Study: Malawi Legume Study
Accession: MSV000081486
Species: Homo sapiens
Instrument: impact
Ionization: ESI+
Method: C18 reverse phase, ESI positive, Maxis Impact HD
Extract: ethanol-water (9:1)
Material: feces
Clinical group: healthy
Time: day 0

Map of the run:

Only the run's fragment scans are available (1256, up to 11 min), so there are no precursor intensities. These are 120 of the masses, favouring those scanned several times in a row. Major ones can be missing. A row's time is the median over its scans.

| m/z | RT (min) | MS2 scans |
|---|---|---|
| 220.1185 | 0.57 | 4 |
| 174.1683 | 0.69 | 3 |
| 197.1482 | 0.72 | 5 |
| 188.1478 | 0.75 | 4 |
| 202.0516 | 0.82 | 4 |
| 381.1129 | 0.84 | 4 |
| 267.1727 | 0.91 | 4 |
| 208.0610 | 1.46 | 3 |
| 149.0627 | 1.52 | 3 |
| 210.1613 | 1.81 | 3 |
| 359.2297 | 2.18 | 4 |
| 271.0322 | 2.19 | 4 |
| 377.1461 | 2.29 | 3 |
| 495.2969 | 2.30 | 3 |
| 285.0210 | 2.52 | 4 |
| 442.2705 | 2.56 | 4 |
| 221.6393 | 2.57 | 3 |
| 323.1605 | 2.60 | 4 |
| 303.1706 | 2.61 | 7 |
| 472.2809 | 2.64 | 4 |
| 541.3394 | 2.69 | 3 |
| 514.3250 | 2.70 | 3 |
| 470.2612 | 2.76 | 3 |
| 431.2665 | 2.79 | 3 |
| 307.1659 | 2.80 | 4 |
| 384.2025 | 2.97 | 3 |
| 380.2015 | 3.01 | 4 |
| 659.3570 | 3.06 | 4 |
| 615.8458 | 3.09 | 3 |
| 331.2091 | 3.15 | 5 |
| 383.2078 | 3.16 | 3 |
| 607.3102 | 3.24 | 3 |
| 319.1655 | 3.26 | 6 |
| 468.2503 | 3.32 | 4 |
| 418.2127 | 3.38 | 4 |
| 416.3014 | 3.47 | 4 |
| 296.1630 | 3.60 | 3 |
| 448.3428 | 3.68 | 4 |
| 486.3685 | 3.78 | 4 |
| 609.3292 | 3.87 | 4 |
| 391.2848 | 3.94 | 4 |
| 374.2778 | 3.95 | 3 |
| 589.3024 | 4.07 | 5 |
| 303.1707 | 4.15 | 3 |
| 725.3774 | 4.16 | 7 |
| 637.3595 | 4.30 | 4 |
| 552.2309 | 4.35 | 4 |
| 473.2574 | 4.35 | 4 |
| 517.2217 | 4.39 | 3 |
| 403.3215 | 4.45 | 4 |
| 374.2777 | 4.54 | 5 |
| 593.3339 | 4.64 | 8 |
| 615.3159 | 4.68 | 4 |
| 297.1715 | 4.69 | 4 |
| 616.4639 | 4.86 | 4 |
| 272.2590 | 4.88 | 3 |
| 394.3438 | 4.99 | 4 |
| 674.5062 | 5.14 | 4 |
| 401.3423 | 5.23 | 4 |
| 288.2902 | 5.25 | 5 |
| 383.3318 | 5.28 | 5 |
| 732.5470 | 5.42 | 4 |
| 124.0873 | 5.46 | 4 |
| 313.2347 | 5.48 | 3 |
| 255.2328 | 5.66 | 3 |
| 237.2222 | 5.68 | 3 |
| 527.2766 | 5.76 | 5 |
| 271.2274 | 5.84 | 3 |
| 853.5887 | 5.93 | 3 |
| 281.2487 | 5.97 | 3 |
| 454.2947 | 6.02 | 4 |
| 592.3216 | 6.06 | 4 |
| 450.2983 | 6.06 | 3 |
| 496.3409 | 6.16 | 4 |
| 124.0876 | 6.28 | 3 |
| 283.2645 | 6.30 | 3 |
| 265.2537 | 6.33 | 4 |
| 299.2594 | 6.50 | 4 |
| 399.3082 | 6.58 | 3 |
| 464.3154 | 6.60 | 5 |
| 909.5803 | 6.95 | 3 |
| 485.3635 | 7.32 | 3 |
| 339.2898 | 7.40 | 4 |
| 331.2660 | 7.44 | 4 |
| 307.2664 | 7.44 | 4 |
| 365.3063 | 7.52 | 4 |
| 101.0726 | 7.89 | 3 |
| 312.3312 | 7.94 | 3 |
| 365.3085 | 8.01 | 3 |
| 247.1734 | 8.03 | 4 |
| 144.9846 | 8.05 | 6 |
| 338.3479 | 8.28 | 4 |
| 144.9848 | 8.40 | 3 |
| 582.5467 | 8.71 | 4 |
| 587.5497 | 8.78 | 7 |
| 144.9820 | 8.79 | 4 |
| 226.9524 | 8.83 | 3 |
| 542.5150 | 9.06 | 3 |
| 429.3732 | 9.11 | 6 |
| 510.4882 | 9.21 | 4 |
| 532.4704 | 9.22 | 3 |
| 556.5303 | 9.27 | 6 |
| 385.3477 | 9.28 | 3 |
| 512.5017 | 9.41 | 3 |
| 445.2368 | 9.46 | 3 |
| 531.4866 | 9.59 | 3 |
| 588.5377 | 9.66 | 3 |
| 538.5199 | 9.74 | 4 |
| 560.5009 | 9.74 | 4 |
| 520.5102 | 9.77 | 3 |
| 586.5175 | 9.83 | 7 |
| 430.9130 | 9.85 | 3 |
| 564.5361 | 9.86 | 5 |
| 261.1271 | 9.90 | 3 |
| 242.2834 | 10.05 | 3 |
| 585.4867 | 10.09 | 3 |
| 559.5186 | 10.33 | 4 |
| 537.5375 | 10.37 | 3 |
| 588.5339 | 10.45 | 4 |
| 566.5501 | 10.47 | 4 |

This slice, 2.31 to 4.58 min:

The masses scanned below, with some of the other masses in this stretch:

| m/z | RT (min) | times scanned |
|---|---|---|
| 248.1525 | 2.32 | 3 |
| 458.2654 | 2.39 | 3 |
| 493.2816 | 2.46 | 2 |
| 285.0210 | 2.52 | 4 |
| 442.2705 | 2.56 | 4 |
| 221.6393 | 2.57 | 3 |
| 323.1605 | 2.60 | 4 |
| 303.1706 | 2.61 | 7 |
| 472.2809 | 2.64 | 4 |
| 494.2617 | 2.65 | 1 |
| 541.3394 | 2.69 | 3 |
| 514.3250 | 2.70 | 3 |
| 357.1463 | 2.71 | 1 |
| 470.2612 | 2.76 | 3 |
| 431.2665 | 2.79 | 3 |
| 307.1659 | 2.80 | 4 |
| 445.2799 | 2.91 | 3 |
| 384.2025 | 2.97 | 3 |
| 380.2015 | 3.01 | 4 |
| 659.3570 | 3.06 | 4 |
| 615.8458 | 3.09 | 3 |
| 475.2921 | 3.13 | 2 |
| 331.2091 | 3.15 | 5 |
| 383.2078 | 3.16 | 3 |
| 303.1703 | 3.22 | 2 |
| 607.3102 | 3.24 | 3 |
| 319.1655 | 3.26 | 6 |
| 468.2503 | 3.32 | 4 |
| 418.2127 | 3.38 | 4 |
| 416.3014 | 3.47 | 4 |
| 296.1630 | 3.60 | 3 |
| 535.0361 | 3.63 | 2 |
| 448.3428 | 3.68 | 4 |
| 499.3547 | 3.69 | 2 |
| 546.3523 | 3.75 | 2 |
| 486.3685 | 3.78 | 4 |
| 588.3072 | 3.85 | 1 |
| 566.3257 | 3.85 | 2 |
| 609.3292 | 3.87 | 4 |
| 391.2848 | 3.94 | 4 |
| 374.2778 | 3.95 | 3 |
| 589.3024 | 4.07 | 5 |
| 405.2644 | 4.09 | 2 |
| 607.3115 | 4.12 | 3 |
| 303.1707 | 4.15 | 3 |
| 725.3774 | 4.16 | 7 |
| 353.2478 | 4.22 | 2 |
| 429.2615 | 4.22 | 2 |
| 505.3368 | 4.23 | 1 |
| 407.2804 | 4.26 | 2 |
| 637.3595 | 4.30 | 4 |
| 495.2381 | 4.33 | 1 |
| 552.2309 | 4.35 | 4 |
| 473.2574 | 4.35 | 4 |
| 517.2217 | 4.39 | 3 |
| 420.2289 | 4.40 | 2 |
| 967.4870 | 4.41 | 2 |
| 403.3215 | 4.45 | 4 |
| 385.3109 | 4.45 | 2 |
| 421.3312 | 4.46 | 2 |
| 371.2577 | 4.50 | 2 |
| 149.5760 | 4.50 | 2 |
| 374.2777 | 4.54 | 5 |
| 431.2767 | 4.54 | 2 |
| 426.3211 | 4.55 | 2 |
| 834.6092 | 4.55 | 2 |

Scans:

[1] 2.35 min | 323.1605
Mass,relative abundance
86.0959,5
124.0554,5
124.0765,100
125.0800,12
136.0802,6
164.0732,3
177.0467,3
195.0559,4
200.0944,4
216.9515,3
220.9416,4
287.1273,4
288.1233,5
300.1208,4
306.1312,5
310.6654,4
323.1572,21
C16H23N2O5+; most likely C16H22N2O5 as [M+H]+. No structure assigned.
Peak formulas, by exact mass:
- 86.0959: C5H12N+
- 124.0765: C7H10NO+
- 288.1233: C16H18NO4+ loss of H2O + NH3
- 323.1572: precursor

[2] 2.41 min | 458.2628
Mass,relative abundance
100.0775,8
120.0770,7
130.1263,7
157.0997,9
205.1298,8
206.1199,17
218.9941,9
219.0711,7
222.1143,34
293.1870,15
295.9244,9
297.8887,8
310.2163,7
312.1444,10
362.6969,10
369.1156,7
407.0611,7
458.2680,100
Best ion formula, uncertain: C25H36N3O5+. This scan alone may not settle the call.

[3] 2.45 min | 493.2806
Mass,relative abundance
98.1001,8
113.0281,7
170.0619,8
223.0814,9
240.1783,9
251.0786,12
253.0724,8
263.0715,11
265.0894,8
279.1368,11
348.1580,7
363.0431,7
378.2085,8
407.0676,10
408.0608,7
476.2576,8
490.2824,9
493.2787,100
Ion formula C28H37N4O4+; adduct and structure open. This scan alone may not settle the call.

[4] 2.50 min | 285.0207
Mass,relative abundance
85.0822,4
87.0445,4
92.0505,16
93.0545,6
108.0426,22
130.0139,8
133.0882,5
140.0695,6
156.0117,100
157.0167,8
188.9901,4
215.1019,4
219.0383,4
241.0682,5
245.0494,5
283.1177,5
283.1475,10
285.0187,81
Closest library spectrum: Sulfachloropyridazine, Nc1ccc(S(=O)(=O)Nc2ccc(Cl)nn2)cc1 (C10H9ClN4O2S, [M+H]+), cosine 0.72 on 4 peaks; too weak to name it.

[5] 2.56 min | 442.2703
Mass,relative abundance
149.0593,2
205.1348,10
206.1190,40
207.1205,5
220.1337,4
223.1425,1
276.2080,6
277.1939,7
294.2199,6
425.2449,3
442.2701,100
C25H36N3O4+; most likely C25H35N3O4 as [M+H]+. No structure assigned.

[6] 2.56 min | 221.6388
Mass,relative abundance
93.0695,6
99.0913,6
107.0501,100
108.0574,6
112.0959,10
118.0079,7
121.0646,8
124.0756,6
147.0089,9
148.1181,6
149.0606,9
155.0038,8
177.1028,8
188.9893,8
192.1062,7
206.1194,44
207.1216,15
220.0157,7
Unassigned.

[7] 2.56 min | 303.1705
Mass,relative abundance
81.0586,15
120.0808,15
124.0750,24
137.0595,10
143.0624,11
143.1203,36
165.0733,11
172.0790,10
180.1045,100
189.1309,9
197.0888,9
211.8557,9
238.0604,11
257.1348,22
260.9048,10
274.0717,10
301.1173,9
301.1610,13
Best ion formula, uncertain: C17H23N2O3+. Much of the strong signal is not assigned to this ion.

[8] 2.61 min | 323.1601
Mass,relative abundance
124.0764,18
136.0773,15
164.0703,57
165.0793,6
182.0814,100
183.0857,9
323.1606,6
Best ion formula, uncertain: C16H23N2O5+.
Peak formulas, by exact mass:
- 124.0764: C7H10NO+
- 164.0703: C9H10NO2+
- 182.0814: C9H12NO3+
- 323.1606: precursor

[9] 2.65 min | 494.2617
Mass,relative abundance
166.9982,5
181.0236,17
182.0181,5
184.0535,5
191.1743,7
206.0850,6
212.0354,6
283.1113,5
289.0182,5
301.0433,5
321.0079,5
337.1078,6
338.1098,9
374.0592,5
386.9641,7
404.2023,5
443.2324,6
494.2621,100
Best ion formula, uncertain: C26H37N3NaO5+. Another ion of the same compound would help confirm this.

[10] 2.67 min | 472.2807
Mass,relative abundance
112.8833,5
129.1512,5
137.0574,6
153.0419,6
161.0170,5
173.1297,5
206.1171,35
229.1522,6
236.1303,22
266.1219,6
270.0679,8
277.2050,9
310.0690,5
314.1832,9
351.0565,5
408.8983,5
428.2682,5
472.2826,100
Best ion formula, uncertain: C26H38N3O5+. This scan alone may not settle the call.

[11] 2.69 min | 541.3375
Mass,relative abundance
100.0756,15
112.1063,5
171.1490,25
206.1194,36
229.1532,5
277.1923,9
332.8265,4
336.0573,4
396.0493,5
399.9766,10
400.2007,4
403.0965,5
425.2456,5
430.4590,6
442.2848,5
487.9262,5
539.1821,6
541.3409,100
Best ion formula, uncertain: C30H45N4O5+. This scan alone may not settle the call.

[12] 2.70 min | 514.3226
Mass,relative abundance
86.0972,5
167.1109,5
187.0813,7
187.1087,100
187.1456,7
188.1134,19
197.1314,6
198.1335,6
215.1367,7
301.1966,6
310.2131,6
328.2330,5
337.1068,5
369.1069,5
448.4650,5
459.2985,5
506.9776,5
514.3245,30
Best ion formula, uncertain: C24H44N5O7+. This scan alone may not settle the call.
Peak formulas, by exact mass:
- 86.0972: C5H12N+
- 187.1087: C8H15N2O3+
- 310.2131: C16H28N3O3+
- 328.2330: C15H30N5O3+
- 514.3245: precursor

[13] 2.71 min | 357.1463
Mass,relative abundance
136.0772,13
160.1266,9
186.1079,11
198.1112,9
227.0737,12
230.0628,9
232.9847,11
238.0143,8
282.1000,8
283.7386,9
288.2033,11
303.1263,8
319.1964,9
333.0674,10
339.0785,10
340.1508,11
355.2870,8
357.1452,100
Best ion formula, uncertain: C19H21N2O5+. This scan alone may not settle the call.

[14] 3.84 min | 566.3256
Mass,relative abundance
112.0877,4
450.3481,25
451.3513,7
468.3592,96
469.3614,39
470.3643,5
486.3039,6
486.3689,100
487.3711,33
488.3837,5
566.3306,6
C29H48N3O6S+; most likely C29H47N3O6S as [M+H]+. No structure assigned. Likely class: Steroids and steroid derivatives.
Candidates for C29H47N3O6S [M+H]+, with the chance of each:
- CC(CCC(=O)NCCc1cnc[nH]1)C1CCC2C3C(O)CC4CC(OS(=O)(=O)O)CCC4(C)C3CCC12C (in silico): 0.07
- CC(CCC(=O)NCCc1cnc[nH]1)C1CCC2C3CCC4CC(OS(=O)(=O)O)CCC4(C)C3CC(O)C12C (in silico): 0.06
- CC(CCC(=O)NCCc1cnc[nH]1)C1CCC2C3C(OS(=O)(=O)O)CC4CC(O)CCC4(C)C3CCC12C (in silico): 0.04
- none of these: 0.83
Peak formulas, by exact mass:
- 468.3592: C29H46N3O2+ loss of H2O4S
- 486.3689: C29H48N3O3+ loss of SO3
- 566.3306: precursor

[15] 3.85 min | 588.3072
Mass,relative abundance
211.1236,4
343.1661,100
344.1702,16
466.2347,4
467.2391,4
Appears at about the same time as scan 14, and the two masses fit one molecule, C29H47N3O6S, as [M+H]+ there and [M+Na]+ here. So this ion is probably C29H47N3NaO6S+.

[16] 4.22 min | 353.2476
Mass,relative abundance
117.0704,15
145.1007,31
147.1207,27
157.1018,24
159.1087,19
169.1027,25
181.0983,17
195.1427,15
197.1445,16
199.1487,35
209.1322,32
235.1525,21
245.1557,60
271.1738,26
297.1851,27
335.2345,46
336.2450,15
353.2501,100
Losses from the precursor: C4H8 to 297.1851. Low-mass fragments fit 157.1018 C12H13+, 145.1007 C11H13+, 117.0704 C9H9+.

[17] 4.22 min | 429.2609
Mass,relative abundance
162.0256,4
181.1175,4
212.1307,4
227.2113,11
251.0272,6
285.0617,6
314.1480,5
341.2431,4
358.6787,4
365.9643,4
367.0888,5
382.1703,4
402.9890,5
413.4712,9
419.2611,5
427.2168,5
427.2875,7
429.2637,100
Best ion formula, uncertain: C24H38NaO5+. This scan alone may not settle the call.

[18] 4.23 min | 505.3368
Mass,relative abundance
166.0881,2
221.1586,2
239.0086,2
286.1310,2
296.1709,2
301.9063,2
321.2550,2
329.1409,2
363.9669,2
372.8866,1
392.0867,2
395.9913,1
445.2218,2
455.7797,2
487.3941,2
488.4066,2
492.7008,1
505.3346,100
Best ion formula, uncertain: C24H50NaO9+. Another ion of the same compound would help confirm this.

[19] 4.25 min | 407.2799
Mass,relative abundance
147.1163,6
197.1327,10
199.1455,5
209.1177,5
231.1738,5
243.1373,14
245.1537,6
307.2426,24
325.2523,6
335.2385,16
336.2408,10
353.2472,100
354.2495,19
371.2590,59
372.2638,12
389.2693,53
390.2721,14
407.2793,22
Tentatively 3-alpha-7-beta-12-keto, CC(CCC(=O)O)C1CCC2C3C(O)CC4CC(O)CCC4(C)C3CC(=O)C12C (C24H38O5, [M+H]+). Likely class: Steroids and steroid derivatives.
Candidates for C24H38O5 [M+H]+, with the chance of each:
- 3-alpha-7-beta-12-keto, CC(CCC(=O)O)C1CCC2C3C(O)CC4CC(O)CCC4(C)C3CC(=O)C12C: 0.56
- 3alpha,12beta-Dihydroxy-11-oxo-5beta-cholan-24-oic Acid, CC(CCC(=O)O)C1CCC2C3CCC4CC(O)CCC4(C)C3C(=O)C(O)C12C: 0.05
- CC(CCC(=O)O)C1CC(=O)C2C3CCC4CC(O)CCC4(C)C3CC(O)C12C: 0.04
- none of these: 0.35
Peak formulas, by exact mass:
- 147.1163: C11H15+
- 197.1327: C15H17+
- 209.1177: C12H17O3+
- 231.1738: C16H23O+
- 245.1537: C16H21O2+
- 307.2426: C23H31+
- 325.2523: C23H33O+
- 335.2385: C24H31O+
- 353.2472: C24H33O2+ loss of 3 H2O
- 371.2590: C24H35O3+ loss of 2 H2O
- 389.2693: C24H37O4+ loss of H2O
- 407.2793: precursor

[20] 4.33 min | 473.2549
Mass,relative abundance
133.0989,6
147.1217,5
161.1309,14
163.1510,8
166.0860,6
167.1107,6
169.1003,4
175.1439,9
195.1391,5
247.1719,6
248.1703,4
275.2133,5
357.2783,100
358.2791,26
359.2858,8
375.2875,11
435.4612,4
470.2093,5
Ion formula C24H41O7S+; adduct and structure open. This scan alone may not settle the call. Much of the strong signal is not assigned to this ion.

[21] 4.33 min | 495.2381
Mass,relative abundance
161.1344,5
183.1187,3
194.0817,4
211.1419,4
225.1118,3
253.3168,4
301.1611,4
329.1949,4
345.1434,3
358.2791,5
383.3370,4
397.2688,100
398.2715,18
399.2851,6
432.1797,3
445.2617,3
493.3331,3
Ion formula C24H40NaO7S+; adduct and structure open. This scan alone may not settle the call.

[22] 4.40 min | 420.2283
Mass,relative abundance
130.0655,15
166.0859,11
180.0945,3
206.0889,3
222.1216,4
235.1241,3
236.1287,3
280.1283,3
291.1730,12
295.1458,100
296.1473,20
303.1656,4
Best ion formula, uncertain: C25H30N3O3+.
Peak formulas, by exact mass:
- 130.0655: C9H8N+
- 166.0859: C9H12NO2+
- 295.1458: C18H19N2O2+

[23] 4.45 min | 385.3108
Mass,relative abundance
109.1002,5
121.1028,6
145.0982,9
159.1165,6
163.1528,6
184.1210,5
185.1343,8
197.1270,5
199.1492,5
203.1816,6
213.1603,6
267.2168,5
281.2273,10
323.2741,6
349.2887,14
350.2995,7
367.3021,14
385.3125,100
Best ion formula, uncertain: C26H41O2+.

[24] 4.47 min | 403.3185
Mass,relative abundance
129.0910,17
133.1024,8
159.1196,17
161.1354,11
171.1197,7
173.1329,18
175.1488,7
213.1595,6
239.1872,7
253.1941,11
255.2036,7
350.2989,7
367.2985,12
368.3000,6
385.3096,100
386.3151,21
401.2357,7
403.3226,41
Best ion formula, uncertain: C26H43O3+. This scan alone may not settle the call.
Peak formulas, by exact mass:
- 129.0910: C7H13O2+
- 173.1329: C13H17+
- 175.1488: C13H19+
- 367.2985: C26H39O+ loss of 2 H2O
- 385.3096: C26H41O2+ loss of H2O
- 403.3226: precursor

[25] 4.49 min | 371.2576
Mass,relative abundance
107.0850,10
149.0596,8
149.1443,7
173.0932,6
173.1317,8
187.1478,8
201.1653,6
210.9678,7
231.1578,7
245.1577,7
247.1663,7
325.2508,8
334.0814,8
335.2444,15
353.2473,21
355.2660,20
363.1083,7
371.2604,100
Ion formula C24H35O3+; adduct and structure open. May be an in-source fragment.

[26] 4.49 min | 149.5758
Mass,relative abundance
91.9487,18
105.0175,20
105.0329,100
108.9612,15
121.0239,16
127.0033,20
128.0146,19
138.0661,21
Unknown.

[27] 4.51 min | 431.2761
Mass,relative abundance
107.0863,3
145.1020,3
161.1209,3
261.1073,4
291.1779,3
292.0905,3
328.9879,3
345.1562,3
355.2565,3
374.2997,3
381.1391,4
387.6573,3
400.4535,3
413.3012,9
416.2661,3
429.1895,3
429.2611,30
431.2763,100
Best ion formula, uncertain: C24H40NaO5+. This scan alone may not settle the call.

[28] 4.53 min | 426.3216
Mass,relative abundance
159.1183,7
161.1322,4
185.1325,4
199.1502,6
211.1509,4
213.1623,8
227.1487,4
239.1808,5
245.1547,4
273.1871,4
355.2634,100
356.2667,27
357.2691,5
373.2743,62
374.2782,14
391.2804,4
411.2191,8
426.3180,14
C24H40O5, seen as [M+NH4]+. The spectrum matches cholic acid, CC(CCC(=O)O)C1CCC2C3C(O)CC4CC(O)CCC4(C)C3CC(O)C12C (MSI level 2). Class: Lipids and lipid-like molecules / Steroids and steroid derivatives.
Peak formulas, by exact mass:
- 161.1322: C12H17+
- 185.1325: C14H17+
- 355.2634: C24H35O2+
- 373.2743: C24H37O3+ loss of 2 H2O + NH3
- 426.3180: precursor

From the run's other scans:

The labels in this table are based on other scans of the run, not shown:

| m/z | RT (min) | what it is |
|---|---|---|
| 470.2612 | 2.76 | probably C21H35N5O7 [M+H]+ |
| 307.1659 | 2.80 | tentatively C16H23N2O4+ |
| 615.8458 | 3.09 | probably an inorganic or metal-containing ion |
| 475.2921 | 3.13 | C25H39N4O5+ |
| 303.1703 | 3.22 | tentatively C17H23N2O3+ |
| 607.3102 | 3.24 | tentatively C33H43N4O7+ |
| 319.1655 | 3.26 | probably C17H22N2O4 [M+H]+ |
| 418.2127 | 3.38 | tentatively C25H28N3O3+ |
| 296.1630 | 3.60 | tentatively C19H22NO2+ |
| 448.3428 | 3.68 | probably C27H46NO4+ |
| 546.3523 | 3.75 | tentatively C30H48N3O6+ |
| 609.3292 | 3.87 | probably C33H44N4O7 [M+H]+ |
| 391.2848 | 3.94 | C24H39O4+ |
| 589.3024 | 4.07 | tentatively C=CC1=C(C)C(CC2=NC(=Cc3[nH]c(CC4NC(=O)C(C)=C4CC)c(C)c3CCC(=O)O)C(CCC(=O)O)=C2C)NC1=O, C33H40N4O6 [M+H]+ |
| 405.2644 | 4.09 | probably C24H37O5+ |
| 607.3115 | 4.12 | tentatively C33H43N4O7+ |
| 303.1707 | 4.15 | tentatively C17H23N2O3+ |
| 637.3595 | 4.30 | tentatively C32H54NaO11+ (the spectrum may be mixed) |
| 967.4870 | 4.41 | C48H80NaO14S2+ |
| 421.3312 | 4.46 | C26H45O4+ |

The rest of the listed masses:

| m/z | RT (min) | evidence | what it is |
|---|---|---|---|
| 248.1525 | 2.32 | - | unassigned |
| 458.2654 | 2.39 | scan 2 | tentatively C25H36N3O5+ |
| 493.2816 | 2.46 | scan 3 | probably C28H37N4O4+ |
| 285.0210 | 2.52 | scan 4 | unassigned |
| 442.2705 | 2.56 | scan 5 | probably C25H35N3O4 [M+H]+ |
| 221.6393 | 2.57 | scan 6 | unassigned |
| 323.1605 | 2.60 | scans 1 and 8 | probably C16H22N2O5 [M+H]+ |
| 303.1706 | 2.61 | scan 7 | tentatively C17H23N2O3+ (the spectrum may be mixed) |
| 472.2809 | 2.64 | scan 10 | tentatively C26H38N3O5+ |
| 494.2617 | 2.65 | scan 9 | tentatively C26H37N3NaO5+ |
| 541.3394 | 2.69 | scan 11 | tentatively C30H45N4O5+ |
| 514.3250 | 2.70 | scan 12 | tentatively C24H44N5O7+ |
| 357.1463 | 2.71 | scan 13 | tentatively C19H21N2O5+ |
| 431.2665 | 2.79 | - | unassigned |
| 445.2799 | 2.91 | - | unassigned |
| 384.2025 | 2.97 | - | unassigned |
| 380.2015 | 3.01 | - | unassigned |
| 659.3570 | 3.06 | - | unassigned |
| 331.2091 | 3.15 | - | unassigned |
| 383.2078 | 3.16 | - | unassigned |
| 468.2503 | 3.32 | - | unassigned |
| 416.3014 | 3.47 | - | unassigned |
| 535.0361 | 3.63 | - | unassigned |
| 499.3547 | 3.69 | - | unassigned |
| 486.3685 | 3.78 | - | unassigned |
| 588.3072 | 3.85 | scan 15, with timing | probably [M+Na]+ of the molecule that gives 566.3257 (C29H47N3O6S) |
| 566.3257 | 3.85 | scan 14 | probably C29H47N3O6S [M+H]+ |
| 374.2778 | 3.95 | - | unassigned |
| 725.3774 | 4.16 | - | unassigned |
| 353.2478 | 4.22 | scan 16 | unassigned |
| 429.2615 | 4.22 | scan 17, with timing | probably [M+Na]+ of the molecule that gives 407.2804 (tentatively 3-alpha-7-beta-12-keto) |
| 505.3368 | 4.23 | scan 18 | tentatively C24H50NaO9+ |
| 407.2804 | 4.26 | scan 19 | tentatively 3-alpha-7-beta-12-keto, C24H38O5 [M+H]+ |
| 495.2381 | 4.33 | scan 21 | probably C24H40NaO7S+ |
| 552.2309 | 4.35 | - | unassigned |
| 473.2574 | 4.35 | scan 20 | probably C24H41O7S+ (the spectrum may be mixed) |
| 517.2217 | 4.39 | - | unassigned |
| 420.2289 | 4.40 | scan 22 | tentatively C25H30N3O3+ |
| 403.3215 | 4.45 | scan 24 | tentatively C26H43O3+ |
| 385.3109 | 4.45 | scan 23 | tentatively C26H41O2+ |
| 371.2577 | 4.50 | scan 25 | probably C24H35O3+ |
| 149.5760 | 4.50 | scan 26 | unassigned |
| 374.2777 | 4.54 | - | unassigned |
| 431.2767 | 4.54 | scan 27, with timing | probably [M+Na]+ of the molecule that gives 426.3211 (putatively cholic acid) |
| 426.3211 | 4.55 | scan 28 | putatively cholic acid, C24H40O5 [M+NH4]+ |
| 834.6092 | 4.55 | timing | probably [2M+NH4]+ of the molecule that gives 426.3211 (putatively cholic acid) |

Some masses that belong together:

- At 3.85 min, 2 masses probably come from one molecule, C29H47N3O6S: 566.3257 [M+H]+ and 588.3072 [M+Na]+.
- At 4.26 min, 2 masses probably come from one molecule, tentatively 3-alpha-7-beta-12-keto (C24H38O5): 407.2804 [M+H]+ and 429.2615 [M+Na]+.
- At 4.55 min, 3 masses probably come from one molecule, putatively cholic acid (C24H40O5): 426.3211 [M+NH4]+, 431.2767 [M+Na]+ and 834.6092 [2M+NH4]+.